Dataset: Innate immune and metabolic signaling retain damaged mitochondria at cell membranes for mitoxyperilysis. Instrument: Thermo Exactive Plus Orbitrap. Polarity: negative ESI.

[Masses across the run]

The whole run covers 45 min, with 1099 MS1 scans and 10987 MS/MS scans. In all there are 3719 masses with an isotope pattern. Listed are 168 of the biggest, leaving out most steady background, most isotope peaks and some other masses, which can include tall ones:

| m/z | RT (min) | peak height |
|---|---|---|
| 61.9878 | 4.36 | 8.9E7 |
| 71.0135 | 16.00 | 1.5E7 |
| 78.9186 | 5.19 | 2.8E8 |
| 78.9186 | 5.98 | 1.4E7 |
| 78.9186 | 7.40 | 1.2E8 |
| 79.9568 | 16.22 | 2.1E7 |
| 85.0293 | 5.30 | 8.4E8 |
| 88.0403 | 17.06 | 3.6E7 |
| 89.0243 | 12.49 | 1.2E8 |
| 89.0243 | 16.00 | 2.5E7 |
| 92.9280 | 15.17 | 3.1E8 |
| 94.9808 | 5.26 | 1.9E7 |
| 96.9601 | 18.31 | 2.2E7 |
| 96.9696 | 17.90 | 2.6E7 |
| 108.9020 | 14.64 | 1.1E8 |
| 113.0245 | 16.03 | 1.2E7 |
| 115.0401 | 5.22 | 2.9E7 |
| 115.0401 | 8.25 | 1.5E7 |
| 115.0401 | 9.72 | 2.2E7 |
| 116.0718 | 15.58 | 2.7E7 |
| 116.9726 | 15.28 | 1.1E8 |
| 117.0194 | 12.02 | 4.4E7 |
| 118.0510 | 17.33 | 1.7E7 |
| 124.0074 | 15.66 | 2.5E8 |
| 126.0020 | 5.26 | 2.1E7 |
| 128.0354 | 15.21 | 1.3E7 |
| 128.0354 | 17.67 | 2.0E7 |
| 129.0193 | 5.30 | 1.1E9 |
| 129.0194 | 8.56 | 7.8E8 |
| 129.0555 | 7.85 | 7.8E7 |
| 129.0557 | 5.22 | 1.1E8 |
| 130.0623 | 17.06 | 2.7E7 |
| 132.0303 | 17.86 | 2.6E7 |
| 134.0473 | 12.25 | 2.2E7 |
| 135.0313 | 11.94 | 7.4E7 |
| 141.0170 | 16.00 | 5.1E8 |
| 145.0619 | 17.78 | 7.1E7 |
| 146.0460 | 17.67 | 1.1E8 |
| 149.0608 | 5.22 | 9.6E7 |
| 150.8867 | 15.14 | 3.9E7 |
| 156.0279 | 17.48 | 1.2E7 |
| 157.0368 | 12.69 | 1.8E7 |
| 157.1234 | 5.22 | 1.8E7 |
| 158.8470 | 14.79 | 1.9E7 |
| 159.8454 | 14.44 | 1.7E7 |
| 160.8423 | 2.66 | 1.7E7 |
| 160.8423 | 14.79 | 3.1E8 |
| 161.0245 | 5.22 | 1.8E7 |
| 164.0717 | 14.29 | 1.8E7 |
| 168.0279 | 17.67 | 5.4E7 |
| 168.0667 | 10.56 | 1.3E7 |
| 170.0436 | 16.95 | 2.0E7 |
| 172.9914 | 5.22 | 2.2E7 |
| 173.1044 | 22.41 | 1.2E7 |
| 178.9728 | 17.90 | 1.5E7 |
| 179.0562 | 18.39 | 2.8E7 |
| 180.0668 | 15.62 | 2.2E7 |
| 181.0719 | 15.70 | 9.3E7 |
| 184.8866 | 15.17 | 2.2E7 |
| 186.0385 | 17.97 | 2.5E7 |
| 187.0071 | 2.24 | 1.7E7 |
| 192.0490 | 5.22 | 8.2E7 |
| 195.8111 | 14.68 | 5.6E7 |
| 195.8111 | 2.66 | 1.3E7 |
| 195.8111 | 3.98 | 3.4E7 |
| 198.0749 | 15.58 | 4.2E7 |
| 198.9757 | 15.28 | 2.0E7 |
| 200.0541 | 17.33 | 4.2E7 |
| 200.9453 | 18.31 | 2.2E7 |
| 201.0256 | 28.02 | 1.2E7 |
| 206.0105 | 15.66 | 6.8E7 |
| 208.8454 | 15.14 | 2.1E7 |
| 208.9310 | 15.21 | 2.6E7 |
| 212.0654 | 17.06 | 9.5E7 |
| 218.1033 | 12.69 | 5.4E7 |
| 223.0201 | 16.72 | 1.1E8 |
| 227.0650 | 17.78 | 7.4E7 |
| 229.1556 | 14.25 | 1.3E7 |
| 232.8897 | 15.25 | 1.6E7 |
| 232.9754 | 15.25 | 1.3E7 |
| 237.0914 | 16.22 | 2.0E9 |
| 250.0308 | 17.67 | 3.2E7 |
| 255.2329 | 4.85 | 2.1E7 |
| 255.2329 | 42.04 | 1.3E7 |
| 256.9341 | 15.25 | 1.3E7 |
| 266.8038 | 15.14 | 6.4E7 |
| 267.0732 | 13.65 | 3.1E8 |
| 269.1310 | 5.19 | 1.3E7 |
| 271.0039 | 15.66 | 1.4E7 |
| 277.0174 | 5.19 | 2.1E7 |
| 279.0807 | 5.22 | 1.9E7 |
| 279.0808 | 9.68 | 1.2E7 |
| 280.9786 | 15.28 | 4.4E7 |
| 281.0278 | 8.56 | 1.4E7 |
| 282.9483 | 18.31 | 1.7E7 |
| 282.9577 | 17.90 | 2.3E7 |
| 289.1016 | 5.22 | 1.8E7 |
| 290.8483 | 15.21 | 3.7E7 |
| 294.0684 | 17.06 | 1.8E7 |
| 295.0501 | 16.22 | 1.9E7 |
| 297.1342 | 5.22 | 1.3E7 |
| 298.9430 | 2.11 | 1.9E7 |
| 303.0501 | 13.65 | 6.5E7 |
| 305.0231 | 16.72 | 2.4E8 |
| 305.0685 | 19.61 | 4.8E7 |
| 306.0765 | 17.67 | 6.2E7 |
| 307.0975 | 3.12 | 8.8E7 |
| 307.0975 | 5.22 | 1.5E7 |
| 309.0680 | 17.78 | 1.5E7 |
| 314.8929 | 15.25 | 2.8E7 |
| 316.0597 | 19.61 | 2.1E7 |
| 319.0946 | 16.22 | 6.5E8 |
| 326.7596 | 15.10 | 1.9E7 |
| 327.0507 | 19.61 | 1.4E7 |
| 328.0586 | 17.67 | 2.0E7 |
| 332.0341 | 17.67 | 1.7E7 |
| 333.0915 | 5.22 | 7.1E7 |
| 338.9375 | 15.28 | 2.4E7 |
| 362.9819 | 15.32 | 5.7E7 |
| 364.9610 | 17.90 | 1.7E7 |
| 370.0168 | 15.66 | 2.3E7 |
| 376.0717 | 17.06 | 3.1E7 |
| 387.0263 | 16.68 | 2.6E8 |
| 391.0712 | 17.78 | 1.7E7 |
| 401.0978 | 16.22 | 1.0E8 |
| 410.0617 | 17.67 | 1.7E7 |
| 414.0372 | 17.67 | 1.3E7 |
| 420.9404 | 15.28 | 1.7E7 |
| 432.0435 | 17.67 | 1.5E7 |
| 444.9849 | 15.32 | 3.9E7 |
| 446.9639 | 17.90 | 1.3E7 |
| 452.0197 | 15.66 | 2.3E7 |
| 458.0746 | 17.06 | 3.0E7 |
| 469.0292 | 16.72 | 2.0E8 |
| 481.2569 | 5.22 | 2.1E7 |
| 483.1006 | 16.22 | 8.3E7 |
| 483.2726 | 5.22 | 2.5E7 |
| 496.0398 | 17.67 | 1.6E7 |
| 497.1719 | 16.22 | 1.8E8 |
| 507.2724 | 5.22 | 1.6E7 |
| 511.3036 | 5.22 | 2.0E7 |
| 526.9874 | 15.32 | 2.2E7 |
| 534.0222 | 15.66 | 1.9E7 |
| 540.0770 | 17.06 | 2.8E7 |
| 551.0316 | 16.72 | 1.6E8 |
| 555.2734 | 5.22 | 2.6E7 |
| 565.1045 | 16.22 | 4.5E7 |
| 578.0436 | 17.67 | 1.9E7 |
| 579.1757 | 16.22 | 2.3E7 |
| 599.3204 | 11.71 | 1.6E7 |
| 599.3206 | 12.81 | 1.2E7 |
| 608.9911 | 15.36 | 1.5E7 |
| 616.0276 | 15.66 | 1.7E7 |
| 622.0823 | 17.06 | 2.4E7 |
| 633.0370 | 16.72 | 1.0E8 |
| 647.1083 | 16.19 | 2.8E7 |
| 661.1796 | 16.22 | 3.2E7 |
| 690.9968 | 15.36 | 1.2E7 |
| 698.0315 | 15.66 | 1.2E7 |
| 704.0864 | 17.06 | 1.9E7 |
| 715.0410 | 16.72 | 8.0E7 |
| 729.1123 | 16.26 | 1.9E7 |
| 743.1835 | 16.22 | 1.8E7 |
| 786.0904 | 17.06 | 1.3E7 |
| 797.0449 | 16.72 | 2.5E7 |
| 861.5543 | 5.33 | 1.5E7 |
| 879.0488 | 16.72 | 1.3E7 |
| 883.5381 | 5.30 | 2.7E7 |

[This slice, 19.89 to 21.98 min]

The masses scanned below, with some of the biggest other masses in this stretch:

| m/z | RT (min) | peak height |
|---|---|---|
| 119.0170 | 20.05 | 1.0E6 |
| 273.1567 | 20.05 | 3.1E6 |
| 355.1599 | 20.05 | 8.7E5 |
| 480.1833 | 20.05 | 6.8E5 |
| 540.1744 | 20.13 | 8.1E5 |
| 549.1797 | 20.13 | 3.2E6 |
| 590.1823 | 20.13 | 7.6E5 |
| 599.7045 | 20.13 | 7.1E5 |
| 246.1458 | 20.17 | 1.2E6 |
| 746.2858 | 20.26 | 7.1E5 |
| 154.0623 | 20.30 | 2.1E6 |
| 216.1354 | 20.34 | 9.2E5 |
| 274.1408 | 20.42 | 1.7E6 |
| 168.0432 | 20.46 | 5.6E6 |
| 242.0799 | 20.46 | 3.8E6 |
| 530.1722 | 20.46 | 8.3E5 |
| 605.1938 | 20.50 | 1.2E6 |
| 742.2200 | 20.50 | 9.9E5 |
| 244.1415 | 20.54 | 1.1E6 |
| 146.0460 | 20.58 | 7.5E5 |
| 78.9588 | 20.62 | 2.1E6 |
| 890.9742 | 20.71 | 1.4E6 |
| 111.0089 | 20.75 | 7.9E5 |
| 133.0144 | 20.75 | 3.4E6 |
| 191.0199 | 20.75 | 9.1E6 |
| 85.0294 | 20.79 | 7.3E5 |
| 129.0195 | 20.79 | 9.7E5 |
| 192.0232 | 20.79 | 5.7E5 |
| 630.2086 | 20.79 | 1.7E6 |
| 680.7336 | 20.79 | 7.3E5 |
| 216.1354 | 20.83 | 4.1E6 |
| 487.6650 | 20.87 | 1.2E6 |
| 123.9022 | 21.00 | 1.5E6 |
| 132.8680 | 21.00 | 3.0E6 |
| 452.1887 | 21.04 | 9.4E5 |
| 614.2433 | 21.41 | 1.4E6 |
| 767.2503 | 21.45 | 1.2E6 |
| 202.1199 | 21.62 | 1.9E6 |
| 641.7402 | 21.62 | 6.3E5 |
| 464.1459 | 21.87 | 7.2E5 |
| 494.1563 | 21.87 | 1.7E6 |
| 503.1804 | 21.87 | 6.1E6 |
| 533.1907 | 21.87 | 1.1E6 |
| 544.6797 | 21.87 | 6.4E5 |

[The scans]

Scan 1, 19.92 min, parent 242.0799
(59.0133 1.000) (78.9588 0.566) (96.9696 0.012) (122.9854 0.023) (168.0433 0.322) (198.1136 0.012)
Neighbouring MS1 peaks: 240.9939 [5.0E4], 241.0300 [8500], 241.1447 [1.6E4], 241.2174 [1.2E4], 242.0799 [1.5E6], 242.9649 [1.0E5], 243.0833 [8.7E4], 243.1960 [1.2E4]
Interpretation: Ion formula C7H17NO6P-; adduct and structure open.
Peak formulas, by exact mass:
168.0433 C4H11NO4P- loss of C3H6O2
78.9588 O3P- loss of C7H17NO3
59.0133 C2H3O2- loss of C5H14NO4P

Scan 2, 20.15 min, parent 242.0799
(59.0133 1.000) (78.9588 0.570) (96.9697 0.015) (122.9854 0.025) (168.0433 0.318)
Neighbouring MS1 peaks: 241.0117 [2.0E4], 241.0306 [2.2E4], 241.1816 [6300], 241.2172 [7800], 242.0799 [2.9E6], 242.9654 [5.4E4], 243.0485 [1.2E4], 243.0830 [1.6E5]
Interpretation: Ion formula C7H17NO6P-; adduct and structure open.
Peak formulas, by exact mass:
168.0433 C4H11NO4P- loss of C3H6O2
78.9588 O3P- loss of C7H17NO3
59.0133 C2H3O2- loss of C5H14NO4P

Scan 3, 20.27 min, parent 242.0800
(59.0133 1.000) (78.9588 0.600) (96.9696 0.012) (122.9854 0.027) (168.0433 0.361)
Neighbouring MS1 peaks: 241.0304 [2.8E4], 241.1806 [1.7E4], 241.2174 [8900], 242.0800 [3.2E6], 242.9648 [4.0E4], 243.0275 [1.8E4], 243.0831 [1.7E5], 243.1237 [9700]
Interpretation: Ion formula C7H17NO6P-; adduct and structure open.
Peak formulas, by exact mass:
168.0433 C4H11NO4P- loss of C3H6O2
78.9588 O3P- loss of C7H17NO3
59.0133 C2H3O2- loss of C5H14NO4P

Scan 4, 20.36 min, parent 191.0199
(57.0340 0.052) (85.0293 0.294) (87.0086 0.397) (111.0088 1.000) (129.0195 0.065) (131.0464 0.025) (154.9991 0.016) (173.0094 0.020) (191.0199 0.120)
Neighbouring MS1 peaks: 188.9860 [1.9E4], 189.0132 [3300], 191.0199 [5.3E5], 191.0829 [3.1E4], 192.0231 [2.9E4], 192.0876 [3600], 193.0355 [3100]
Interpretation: Putatively Citric acid (C6H8O7, [M-H]-): O=C(O)CC(O)(CC(=O)O)C(=O)O.
Peak formulas, by exact mass:
191.0199 precursor
173.0094 C6H5O6- loss of H2O
129.0195 C5H5O4- loss of CH2O3
111.0088 C5H3O3- loss of CH4O4
87.0086 C3H3O3- loss of C3H4O4
85.0293 C4H5O2- loss of C2H2O5
57.0340 C3H5O- loss of C3H2O6

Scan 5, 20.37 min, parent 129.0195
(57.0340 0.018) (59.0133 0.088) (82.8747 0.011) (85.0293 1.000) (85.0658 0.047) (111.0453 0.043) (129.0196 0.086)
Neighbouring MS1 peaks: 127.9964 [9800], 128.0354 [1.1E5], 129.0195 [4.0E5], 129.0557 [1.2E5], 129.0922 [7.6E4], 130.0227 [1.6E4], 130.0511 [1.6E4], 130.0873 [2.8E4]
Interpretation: Likely formula C5H6O4 ([M-H]-, ion C5H5O4-).
Peak formulas, by exact mass:
129.0196 precursor
85.0293 C4H5O2- loss of CO2
59.0133 C2H3O2- loss of C3H2O2
Possible structures for C5H6O4 [M-H]- (probability):
Itaconic acid, C=C(CC(=O)O)C(=O)O: 20%
3-hydroxy-4-oxopent-2-enoic acid, CC(=O)C(O)=CC(=O)O: 4%
not listed: 76%

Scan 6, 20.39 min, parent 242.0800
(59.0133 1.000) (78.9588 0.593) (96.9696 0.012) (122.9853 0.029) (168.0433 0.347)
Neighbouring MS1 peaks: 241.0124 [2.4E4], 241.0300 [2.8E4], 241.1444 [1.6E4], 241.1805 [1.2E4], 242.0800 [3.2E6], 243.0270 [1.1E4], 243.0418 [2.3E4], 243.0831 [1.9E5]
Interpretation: Ion formula C7H17NO6P-; adduct and structure open.
Peak formulas, by exact mass:
168.0433 C4H11NO4P- loss of C3H6O2
78.9588 O3P- loss of C7H17NO3
59.0133 C2H3O2- loss of C5H14NO4P

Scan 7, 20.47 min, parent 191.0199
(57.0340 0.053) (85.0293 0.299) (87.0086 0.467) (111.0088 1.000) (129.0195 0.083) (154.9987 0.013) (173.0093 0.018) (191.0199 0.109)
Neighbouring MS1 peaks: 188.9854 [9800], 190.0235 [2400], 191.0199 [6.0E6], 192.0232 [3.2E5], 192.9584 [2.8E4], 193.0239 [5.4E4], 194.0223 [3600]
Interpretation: Neutral formula C6H8O7 ([M-H]-); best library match Citric acid, SMILES O=C(O)CC(O)(CC(=O)O)C(=O)O.
Peak formulas, by exact mass:
191.0199 precursor
173.0093 C6H5O6- loss of H2O
129.0195 C5H5O4- loss of CH2O3
111.0088 C5H3O3- loss of CH4O4
87.0086 C3H3O3- loss of C3H4O4
85.0293 C4H5O2- loss of C2H2O5
57.0340 C3H5O- loss of C3H2O6

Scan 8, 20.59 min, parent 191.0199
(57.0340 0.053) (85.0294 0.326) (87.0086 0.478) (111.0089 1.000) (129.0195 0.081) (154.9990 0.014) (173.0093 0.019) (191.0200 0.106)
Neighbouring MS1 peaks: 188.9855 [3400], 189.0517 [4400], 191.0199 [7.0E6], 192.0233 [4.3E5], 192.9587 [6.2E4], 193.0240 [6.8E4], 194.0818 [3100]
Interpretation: [M-H]- of Citric acid (C6H8O7); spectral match. O=C(O)CC(O)(CC(=O)O)C(=O)O.
Peak formulas, by exact mass:
191.0200 precursor
173.0093 C6H5O6- loss of H2O
129.0195 C5H5O4- loss of CH2O3
111.0089 C5H3O3- loss of CH4O4
87.0086 C3H3O3- loss of C3H4O4
85.0294 C4H5O2- loss of C2H2O5
57.0340 C3H5O- loss of C3H2O6

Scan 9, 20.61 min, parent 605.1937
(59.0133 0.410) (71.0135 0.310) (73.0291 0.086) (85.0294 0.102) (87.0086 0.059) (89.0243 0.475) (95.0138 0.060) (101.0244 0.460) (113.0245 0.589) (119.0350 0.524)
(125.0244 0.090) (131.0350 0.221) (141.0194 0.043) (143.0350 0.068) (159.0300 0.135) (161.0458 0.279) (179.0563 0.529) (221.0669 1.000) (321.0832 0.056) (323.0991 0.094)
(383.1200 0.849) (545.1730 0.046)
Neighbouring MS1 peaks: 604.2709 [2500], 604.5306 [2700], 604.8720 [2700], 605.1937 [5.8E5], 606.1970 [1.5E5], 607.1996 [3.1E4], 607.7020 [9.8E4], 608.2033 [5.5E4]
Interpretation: Ion formula C22H37O19-; adduct and structure open. Class: Organooxygen compounds.
Peak formulas, by exact mass:
545.1730 C20H33O17- loss of C2H4O2
383.1200 C14H23O12-
323.0991 C12H19O10-
321.0832 C12H17O10-
221.0669 C8H13O7-
179.0563 C6H11O6-
161.0458 C6H9O5-
159.0300 C6H7O5-
143.0350 C6H7O4-
141.0194 C6H5O4-
131.0350 C5H7O4-
125.0244 C6H5O3-
119.0350 C4H7O4-
113.0245 C5H5O3-
101.0244 C4H5O3-
95.0138 C5H3O2-
89.0243 C3H5O3-
87.0086 C3H3O3-
85.0294 C4H5O2-
73.0291 C3H5O2-
71.0135 C3H3O2-
59.0133 C2H3O2-

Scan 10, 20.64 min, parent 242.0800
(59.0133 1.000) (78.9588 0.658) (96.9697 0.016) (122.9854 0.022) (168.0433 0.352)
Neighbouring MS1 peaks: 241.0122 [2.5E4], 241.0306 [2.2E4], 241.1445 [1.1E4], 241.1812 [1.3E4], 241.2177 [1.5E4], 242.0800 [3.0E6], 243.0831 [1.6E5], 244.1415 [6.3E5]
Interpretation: Ion formula C7H17NO6P-; adduct and structure open.
Peak formulas, by exact mass:
168.0433 C4H11NO4P- loss of C3H6O2
78.9588 O3P- loss of C7H17NO3
59.0133 C2H3O2- loss of C5H14NO4P

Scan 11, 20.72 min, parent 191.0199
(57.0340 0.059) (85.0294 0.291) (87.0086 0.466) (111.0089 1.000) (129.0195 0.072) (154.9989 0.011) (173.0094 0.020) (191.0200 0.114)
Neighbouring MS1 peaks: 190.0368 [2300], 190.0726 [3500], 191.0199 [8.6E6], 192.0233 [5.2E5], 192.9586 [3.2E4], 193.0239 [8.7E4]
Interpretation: [M-H]- of Citric acid (C6H8O7); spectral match. O=C(O)CC(O)(CC(=O)O)C(=O)O.
Peak formulas, by exact mass:
191.0200 precursor
173.0094 C6H5O6- loss of H2O
129.0195 C5H5O4- loss of CH2O3
111.0089 C5H3O3- loss of CH4O4
87.0086 C3H3O3- loss of C3H4O4
85.0294 C4H5O2- loss of C2H2O5
57.0340 C3H5O- loss of C3H2O6

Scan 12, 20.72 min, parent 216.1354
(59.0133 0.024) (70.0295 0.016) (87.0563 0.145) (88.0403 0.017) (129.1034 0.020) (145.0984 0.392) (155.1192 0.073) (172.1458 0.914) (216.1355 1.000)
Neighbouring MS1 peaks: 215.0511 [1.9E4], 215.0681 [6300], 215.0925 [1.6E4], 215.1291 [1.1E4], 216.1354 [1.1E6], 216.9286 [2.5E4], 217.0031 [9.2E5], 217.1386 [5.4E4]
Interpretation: Ion formula C9H18N3O3-; adduct and structure open.
Peak formulas, by exact mass:
216.1355 precursor
172.1458 C8H18N3O- loss of CO2
155.1192 C8H15N2O- loss of CH3NO2
145.0984 C6H13N2O2- loss of C3H5NO
87.0563 C3H7N2O- loss of C6H11NO2

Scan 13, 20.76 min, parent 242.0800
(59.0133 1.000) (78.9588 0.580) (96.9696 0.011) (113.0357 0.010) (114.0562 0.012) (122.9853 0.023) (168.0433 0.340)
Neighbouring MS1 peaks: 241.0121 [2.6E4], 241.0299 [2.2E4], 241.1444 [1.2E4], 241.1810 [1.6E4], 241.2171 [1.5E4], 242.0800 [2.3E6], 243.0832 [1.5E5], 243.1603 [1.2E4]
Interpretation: Ion formula C7H17NO6P-; adduct and structure open.
Peak formulas, by exact mass:
168.0433 C4H11NO4P- loss of C3H6O2
78.9588 O3P- loss of C7H17NO3
59.0133 C2H3O2- loss of C5H14NO4P

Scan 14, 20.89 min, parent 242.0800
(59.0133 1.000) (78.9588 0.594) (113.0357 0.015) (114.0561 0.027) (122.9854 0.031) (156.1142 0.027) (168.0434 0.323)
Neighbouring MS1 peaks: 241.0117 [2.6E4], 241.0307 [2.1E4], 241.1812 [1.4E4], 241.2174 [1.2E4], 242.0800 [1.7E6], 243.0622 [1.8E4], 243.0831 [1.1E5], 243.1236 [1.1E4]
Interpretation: Ion formula C7H17NO6P-; adduct and structure open.
Peak formulas, by exact mass:
168.0434 C4H11NO4P- loss of C3H6O2
78.9588 O3P- loss of C7H17NO3
59.0133 C2H3O2- loss of C5H14NO4P

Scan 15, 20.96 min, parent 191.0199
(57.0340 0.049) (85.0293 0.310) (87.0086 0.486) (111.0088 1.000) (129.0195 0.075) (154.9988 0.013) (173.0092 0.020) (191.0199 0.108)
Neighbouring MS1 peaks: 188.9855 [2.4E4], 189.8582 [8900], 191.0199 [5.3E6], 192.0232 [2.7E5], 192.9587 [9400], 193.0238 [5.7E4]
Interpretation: Level 2: Citric acid | C6H8O7 | [M-H]- | C(C(=O)O)C(O)(CC(=O)O)C(=O)O.
Peak formulas, by exact mass:
191.0199 precursor
173.0092 C6H5O6- loss of H2O
129.0195 C5H5O4- loss of CH2O3
111.0088 C5H3O3- loss of CH4O4
87.0086 C3H3O3- loss of C3H4O4
85.0293 C4H5O2- loss of C2H2O5
57.0340 C3H5O- loss of C3H2O6

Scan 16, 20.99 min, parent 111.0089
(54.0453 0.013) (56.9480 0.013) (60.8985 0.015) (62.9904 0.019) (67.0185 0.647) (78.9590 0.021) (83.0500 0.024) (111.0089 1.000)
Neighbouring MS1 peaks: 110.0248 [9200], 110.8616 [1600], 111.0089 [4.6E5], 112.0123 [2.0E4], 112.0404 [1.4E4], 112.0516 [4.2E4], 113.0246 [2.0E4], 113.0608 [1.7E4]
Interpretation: This mass peaks at the same time as that of scan 4, whose fragments include this mass, so it may be a piece formed before the scan. Without that clue: Likely formula C5H4O3 ([M-H]-, ion C5H3O3-).
Peak formulas, by exact mass:
111.0089 precursor
67.0185 C4H3O- loss of CO2
Possible structures for C5H4O3 [M-H]- (probability):
O=C1C=CC(=CO)O1 (in silico): 14%
3-hydroxy-2H-pyran-2-one, O=c1occcc1O: 8%
Citraconic anhydride, CC1=CC(=O)OC1=O: 5%
not listed: 73%

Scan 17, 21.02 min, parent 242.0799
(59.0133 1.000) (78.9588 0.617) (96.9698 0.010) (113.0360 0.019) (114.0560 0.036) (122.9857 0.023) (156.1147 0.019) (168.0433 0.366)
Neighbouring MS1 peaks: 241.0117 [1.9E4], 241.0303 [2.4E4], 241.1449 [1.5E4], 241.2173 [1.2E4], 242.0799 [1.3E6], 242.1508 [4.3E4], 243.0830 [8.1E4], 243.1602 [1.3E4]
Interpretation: Ion formula C7H17NO6P-; adduct and structure open.
Peak formulas, by exact mass:
168.0433 C4H11NO4P- loss of C3H6O2
78.9588 O3P- loss of C7H17NO3
59.0133 C2H3O2- loss of C5H14NO4P

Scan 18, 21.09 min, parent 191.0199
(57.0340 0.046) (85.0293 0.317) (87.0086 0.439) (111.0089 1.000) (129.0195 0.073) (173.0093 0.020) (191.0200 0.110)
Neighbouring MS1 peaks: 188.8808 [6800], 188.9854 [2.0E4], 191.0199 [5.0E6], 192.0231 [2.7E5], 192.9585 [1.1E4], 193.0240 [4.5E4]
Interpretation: Level 2: Citric acid | C6H8O7 | [M-H]- | OC(CC(=O)O)(CC(=O)O)C(=O)O.
Peak formulas, by exact mass:
191.0200 precursor
173.0093 C6H5O6- loss of H2O
129.0195 C5H5O4- loss of CH2O3
111.0089 C5H3O3- loss of CH4O4
87.0086 C3H3O3- loss of C3H4O4
85.0293 C4H5O2- loss of C2H2O5
57.0340 C3H5O- loss of C3H2O6

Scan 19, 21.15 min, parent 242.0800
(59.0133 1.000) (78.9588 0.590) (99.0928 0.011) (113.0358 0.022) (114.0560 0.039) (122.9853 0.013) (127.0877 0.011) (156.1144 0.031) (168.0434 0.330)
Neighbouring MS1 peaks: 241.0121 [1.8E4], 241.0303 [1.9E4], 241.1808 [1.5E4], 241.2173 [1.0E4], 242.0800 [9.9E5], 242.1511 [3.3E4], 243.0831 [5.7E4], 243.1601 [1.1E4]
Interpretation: Ion formula C7H17NO6P-; adduct and structure open.
Peak formulas, by exact mass:
168.0434 C4H11NO4P- loss of C3H6O2
78.9588 O3P- loss of C7H17NO3
59.0133 C2H3O2- loss of C5H14NO4P

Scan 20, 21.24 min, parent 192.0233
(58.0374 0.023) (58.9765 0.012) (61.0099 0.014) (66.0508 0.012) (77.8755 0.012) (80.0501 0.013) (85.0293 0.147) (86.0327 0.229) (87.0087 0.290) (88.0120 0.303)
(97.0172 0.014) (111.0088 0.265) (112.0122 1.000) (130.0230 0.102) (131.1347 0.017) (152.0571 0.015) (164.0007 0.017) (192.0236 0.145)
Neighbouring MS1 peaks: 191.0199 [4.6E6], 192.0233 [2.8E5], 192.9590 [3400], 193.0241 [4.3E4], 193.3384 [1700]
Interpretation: Ion formula C6H7O7-; adduct and structure open. The selected precursor is its M+1 isotope peak.

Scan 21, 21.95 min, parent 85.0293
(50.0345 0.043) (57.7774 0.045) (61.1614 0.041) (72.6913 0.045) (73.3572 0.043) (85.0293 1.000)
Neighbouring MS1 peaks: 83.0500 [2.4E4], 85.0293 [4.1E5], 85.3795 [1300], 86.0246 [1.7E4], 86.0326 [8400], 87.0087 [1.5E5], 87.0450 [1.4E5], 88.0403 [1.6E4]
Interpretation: Ion formula probably C4H5O2-. Possibly formed in the source.

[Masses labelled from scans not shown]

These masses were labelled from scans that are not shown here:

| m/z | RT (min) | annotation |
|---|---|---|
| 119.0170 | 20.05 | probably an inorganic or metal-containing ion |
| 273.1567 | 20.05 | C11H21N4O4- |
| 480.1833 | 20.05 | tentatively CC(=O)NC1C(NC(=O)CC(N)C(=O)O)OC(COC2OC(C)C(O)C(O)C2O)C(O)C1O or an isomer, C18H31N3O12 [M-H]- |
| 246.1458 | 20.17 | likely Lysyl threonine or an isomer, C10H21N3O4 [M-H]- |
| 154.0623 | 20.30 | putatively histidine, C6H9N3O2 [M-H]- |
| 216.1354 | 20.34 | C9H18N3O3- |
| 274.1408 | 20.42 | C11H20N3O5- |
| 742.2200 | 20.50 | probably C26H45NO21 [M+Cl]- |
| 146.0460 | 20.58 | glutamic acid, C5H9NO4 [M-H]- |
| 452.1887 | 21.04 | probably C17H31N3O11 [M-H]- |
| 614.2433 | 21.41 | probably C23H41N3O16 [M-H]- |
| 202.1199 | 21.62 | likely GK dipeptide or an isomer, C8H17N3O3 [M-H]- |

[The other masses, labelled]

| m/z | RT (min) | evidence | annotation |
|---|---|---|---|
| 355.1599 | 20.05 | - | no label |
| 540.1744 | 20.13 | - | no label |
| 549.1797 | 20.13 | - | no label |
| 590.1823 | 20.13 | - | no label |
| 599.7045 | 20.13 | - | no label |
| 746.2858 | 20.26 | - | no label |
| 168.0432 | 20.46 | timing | probably an in-source fragment of the molecule that gives 242.0799 (C7H17NO6P-) |
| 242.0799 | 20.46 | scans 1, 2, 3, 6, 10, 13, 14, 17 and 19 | C7H17NO6P- |
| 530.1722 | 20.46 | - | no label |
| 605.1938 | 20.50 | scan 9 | C22H37O19- |
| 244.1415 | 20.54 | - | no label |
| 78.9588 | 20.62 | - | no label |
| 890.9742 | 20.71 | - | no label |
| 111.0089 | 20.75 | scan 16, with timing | C5H3O3-, probably an in-source fragment of the molecule that gives 191.0199 (putatively Citric acid) |
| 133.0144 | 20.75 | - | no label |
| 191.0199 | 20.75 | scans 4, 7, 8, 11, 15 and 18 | putatively Citric acid, C6H8O7 [M-H]- |
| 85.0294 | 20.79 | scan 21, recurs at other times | tentatively C4H5O2- (perhaps background, or a peak's tail) |
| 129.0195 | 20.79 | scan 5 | probably C5H6O4 [M-H]- |
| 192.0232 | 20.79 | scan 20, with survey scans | probably an isotope peak of 191.0199 |
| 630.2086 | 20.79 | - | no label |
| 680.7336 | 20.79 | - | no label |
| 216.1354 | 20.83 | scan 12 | C9H18N3O3- |
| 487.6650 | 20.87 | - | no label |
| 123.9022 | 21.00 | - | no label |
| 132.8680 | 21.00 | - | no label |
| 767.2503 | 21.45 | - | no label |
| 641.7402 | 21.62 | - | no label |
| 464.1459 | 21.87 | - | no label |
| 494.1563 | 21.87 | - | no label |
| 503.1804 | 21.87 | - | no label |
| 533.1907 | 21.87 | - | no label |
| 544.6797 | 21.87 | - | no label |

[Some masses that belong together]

- At 20.75 min, 2 masses probably come from one molecule, putatively Citric acid (C6H8O7): 191.0199 [M-H]- and 111.0089 fragment.